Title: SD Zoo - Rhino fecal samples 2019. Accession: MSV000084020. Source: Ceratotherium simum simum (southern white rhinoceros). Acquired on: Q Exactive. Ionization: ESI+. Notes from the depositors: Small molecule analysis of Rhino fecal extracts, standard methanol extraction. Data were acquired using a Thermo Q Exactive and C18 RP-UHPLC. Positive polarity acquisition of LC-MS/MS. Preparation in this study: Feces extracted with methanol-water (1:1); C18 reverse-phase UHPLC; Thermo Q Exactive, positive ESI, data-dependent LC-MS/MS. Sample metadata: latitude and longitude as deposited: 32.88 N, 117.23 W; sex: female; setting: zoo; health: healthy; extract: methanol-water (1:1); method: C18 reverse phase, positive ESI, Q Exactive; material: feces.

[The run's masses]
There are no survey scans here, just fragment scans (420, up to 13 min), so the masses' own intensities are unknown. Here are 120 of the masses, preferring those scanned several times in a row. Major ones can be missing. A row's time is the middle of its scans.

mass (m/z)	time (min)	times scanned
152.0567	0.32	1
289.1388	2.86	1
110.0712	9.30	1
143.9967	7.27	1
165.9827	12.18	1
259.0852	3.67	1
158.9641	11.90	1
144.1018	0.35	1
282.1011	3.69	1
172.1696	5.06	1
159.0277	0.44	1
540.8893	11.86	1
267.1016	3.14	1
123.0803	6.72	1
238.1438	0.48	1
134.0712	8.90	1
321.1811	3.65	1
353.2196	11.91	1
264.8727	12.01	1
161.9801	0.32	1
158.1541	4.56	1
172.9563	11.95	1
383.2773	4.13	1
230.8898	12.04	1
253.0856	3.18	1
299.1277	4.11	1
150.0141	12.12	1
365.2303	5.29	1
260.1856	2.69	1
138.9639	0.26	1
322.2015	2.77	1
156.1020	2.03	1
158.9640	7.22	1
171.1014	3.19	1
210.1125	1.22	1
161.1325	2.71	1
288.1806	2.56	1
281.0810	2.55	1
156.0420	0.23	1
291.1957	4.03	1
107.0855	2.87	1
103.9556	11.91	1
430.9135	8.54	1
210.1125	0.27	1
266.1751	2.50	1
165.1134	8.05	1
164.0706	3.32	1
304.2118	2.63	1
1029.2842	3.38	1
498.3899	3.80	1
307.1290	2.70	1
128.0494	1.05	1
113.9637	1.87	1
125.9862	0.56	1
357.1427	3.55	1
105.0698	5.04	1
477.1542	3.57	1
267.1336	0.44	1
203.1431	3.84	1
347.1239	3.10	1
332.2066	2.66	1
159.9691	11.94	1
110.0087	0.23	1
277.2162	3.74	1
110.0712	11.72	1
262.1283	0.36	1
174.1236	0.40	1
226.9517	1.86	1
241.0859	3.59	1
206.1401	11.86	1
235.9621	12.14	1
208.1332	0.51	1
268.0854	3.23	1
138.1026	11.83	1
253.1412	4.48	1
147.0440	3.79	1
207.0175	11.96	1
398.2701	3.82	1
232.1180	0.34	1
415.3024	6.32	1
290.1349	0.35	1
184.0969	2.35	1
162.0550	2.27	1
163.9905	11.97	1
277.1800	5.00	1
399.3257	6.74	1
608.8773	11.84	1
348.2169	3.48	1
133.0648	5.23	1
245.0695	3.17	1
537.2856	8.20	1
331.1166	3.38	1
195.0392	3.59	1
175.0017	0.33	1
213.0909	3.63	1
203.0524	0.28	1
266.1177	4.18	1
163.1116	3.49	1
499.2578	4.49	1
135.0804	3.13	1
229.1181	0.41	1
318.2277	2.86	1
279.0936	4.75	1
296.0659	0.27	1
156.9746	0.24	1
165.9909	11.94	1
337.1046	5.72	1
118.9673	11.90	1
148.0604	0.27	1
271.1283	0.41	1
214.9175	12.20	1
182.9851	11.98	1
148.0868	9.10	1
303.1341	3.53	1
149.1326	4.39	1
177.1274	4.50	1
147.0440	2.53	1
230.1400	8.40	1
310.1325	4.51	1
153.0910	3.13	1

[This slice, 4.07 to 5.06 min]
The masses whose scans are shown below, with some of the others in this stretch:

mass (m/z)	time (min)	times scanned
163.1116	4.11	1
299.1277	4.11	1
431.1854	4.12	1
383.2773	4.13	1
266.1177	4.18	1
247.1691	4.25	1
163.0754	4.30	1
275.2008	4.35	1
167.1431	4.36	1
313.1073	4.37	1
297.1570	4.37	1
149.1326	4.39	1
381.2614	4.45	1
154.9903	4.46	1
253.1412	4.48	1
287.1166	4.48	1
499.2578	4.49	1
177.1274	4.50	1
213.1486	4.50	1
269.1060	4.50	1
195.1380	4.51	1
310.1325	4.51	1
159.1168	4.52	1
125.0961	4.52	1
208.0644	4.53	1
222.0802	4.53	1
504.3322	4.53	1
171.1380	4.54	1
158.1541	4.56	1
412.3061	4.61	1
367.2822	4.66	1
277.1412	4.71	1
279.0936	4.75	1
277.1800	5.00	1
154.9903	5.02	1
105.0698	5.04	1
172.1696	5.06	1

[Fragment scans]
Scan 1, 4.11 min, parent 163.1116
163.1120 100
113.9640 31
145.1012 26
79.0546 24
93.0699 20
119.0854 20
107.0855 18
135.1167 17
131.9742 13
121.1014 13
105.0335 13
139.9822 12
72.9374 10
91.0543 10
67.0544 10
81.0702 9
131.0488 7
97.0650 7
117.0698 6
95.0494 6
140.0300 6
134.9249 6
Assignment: Composition C11H15O+; not identified further. Estimated probability 1.00.
Peaks: 67.0544 = C5H7+ (C6H8O lost); 79.0546 = C6H7+ (C5H8O lost); 81.0702 = C6H9+ (C5H6O lost); 91.0543 = C7H7+ (C4H8O lost); 93.0699 = C7H9+ (C4H6O lost); 95.0494 = C6H7O+ (C5H8 lost); 97.0650 = C6H9O+ (C5H6 lost); 105.0335 = C7H5O+ (C4H10 lost); 107.0855 = C8H11+ (C3H4O lost); 117.0698 = C9H9+ (C2H6O lost); 119.0854 = C9H11+ (C2H4O lost); 121.1014 = C9H13+ (C2H2O lost); 135.1167 = C10H15+ (CO lost); 145.1012 = C11H13+ (H2O lost); 163.1120 = C11H15O+ (precursor)

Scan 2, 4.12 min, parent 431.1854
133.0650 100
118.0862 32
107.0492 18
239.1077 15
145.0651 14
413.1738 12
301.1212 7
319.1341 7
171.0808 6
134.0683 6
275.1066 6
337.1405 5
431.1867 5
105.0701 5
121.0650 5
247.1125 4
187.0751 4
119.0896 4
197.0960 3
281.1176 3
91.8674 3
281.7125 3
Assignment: Composition C27H27O5+; not identified further. This scan alone may not settle the call. Estimated probability 0.92.
Peaks: 105.0701 = C8H9+; 107.0492 = C7H7O+; 121.0650 = C8H9O+; 133.0650 = C9H9O+; 145.0651 = C10H9O+; 171.0808 = C12H11O+; 239.1077 = C16H15O2+; 247.1125 = C18H15O+; 275.1066 = C19H15O2+; 319.1341 = C21H19O3+; 413.1738 = C27H25O4+ (H2O lost); 431.1867 = C27H27O5+ (precursor)

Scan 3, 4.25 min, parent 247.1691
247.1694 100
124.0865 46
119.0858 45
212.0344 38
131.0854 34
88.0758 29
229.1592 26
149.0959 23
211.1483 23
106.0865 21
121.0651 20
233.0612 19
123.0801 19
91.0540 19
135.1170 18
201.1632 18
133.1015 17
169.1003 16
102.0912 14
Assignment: Composition C16H23O2+; not identified further. Estimated probability 0.94.
Peaks: 91.0540 = C7H7+; 119.0858 = C9H11+; 121.0651 = C8H9O+; 123.0801 = C8H11O+; 131.0854 = C10H11+; 133.1015 = C10H13+; 135.1170 = C10H15+; 149.0959 = C10H13O+ (C6H10O lost); 169.1003 = C13H13+; 201.1632 = C15H21+ (CH2O2 lost); 211.1483 = C16H19+ (2 H2O lost); 229.1592 = C16H21O+ (H2O lost); 247.1694 = C16H23O2+ (precursor)

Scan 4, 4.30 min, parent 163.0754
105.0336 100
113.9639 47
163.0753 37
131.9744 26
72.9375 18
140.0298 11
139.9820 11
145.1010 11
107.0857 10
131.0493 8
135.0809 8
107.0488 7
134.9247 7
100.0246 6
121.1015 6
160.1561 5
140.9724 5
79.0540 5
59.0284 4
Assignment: Composition C10H11O2+; not identified further.

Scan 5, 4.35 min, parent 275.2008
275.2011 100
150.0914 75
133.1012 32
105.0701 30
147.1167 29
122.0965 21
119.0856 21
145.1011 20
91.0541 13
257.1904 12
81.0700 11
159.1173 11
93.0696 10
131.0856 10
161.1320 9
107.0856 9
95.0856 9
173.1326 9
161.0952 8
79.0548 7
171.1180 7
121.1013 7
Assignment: Composition C18H27O2+; not identified further. Estimated probability 1.00.
Peaks: 79.0548 = C6H7+; 81.0700 = C6H9+; 91.0541 = C7H7+; 93.0696 = C7H9+; 95.0856 = C7H11+; 105.0701 = C8H9+; 107.0856 = C8H11+; 119.0856 = C9H11+; 121.1013 = C9H13+; 131.0856 = C10H11+; 133.1012 = C10H13+; 145.1011 = C11H13+; 147.1167 = C11H15+; 159.1173 = C12H15+; 161.0952 = C11H13O+; 161.1320 = C12H17+; 171.1180 = C13H15+; 173.1326 = C13H17+; 257.1904 = C18H25O+ (H2O lost); 275.2011 = C18H27O2+ (precursor)

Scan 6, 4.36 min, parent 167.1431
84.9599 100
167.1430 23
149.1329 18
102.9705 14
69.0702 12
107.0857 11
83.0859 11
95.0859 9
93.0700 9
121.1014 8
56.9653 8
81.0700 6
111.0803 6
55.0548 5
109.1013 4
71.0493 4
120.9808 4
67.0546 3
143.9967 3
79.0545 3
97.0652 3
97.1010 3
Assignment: Composition C11H19O+; not identified further. Some main peaks are unassigned, so the spectrum may be mixed.

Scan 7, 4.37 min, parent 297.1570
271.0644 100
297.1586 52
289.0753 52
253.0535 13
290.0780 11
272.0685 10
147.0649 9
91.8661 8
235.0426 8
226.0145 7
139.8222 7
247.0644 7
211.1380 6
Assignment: Probably not a sample metabolite as such: magnesium adduct ion, MgC9H27N3O4S+. Estimated probability 0.55.

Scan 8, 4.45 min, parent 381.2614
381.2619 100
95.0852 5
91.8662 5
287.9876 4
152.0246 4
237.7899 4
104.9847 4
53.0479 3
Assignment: Tentative composition C20H38NaO5+. This scan alone may not settle the call.

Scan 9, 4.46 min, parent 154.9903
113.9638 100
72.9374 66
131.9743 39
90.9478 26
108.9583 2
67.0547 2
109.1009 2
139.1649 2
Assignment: Likely inorganic or metal-containing ion. Estimated probability 0.80.

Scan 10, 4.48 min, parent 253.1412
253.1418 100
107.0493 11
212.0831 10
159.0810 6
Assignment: Tentative composition C12H22NaO4+. This scan alone may not settle the call.

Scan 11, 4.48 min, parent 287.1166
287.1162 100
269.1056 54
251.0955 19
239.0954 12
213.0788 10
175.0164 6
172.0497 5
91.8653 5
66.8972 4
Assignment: Likely metal adduct ion. Estimated probability 0.66.

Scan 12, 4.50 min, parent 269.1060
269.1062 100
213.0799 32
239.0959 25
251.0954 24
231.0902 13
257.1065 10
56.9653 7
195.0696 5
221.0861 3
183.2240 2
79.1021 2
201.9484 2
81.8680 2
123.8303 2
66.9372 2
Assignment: Likely metal adduct ion. Estimated probability 0.94.

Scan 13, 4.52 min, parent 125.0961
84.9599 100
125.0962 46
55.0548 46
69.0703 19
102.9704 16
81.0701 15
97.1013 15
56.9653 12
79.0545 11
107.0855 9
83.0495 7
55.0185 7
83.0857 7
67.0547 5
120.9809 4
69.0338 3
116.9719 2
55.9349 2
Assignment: C8H13O+; most likely C8H12O as [M+H]+. No structure assigned.

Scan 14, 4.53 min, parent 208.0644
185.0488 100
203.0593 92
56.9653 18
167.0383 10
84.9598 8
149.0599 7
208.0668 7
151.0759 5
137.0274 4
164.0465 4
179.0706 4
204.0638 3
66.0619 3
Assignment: Probably not a sample metabolite as such: calcium adduct ion, CaC9H14NO2+. Estimated probability 0.76.

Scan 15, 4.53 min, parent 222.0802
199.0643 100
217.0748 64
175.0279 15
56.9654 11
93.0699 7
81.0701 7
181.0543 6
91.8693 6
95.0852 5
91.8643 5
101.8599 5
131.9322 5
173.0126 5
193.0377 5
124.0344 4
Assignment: Probably not a sample metabolite as such: calcium adduct ion, CaC10H16NO2+. Estimated probability 0.53.

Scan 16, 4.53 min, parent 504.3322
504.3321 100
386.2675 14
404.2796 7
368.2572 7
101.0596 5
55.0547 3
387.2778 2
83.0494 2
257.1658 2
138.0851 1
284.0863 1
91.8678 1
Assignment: C29H46NO6+; most likely C29H45NO6 as [M+H]+. No structure assigned. Estimated probability 0.75.
Peaks: 55.0547 = C4H7+; 83.0494 = C5H7O+; 101.0596 = C5H9O2+; 387.2778 = C24H37NO3+•; 404.2796 = C24H38NO4+; 504.3321 = C29H46NO6+ (precursor)

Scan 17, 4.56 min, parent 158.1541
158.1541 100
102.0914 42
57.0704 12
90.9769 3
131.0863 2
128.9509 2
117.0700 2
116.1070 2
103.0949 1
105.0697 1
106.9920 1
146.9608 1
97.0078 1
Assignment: C9H20NO+; most likely C9H19NO as [M+H]+. No structure assigned. This scan alone may not settle the call. Estimated probability 0.92.
Peaks: 57.0704 = C4H9+; 102.0914 = C5H12NO+ (C4H8 lost); 116.1070 = C6H14NO+ (C3H6 lost); 158.1541 = C9H20NO+ (precursor)
Ranked candidates for C9H19NO [M+H]+: 3-methyl-N-(2-methylpropyl)butanamide, CC(C)CNC(=O)CC(C)C 0.04; N,N-dibutylformamide, CCCCN(C=O)CCCC 0.04; N-(2-methylpropyl)pentanamide, CCCCC(=O)NCC(C)C 0.04; not listed 0.88

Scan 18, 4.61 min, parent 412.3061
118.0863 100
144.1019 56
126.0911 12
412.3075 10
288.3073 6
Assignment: C23H42NO5+; most likely C23H41NO5 as [M+H]+. No structure assigned. This scan alone may not settle the call. Estimated probability 0.78.
Peaks: 118.0863 = C5H12NO2+; 126.0911 = C7H12NO+; 144.1019 = C7H14NO2+; 412.3075 = C23H42NO5+ (precursor)

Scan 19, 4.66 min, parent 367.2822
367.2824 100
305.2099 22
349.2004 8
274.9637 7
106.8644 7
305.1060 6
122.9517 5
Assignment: Tentative composition C20H40NaO4+. This scan alone may not settle the call.

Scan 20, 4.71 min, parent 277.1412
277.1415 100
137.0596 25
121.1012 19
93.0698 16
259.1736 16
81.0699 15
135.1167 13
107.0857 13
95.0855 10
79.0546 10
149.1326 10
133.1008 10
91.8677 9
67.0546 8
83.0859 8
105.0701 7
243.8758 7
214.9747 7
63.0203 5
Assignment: C14H22NaO4+; most likely C14H22O4 as [M+Na]+. No structure assigned. This ion alone may not settle the call. Estimated probability 0.85.
Peaks: 67.0546 = C5H7+; 79.0546 = C6H7+; 81.0699 = C6H9+; 83.0859 = C6H11+; 93.0698 = C7H9+; 95.0855 = C7H11+; 105.0701 = C8H9+; 107.0857 = C8H11+; 121.1012 = C9H13+; 133.1008 = C10H13+; 135.1167 = C10H15+; 137.0596 = C8H9O2+; 149.1326 = C11H17+; 277.1415 = C14H22NaO4+ (precursor)

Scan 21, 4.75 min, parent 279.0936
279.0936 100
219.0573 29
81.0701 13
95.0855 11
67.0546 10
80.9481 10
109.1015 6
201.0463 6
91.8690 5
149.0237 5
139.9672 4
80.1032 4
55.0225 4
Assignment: Tentative composition C18H16OP+. This scan alone may not settle the call.

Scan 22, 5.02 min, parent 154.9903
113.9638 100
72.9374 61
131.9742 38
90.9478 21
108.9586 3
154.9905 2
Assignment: Likely inorganic or metal-containing ion. Estimated probability 0.80.

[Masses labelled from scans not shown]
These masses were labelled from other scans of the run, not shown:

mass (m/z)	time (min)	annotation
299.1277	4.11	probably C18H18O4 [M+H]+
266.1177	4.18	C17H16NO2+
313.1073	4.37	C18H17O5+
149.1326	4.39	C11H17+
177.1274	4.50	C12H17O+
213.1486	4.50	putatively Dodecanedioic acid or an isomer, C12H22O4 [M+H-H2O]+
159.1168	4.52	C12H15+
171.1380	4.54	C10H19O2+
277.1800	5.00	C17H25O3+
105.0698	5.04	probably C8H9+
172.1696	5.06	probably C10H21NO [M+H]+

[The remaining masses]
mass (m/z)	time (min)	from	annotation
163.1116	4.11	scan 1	C11H15O+
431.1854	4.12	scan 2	probably C27H27O5+
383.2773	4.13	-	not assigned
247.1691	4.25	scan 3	C16H23O2+
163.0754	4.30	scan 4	probably C10H11O2+
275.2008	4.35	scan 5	C18H27O2+
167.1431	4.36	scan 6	probably C11H19O+ (the spectrum may be mixed)
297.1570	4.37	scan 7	probably a magnesium adduct ion
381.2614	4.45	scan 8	tentatively C20H38NaO5+
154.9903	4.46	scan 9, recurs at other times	probably an inorganic or metal-containing ion (perhaps background, or a peak's tail)
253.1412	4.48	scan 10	tentatively C12H22NaO4+
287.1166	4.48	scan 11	probably a metal adduct ion
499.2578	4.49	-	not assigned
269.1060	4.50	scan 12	probably a metal adduct ion
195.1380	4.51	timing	probably [M+H-2H2O]+ of the molecule that gives 213.1486 (putatively Dodecanedioic acid or an isomer)
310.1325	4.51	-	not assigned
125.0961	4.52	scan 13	probably C8H12O [M+H]+
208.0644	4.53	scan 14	probably a calcium adduct ion
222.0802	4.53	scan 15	probably a calcium adduct ion
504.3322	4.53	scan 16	probably C29H45NO6 [M+H]+
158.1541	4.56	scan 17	probably C9H19NO [M+H]+
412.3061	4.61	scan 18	probably C23H41NO5 [M+H]+
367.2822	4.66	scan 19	tentatively C20H40NaO4+
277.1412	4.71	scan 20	probably C14H22O4 [M+Na]+
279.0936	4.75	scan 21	tentatively C18H16OP+
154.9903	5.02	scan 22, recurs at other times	probably an inorganic or metal-containing ion (perhaps background, or a peak's tail)

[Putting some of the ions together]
- At 4.50 min, 2 masses probably come from one molecule, putatively Dodecanedioic acid or an isomer (C12H22O4): 213.1486 [M+H-H2O]+ and 195.1380 [M+H-2H2O]+.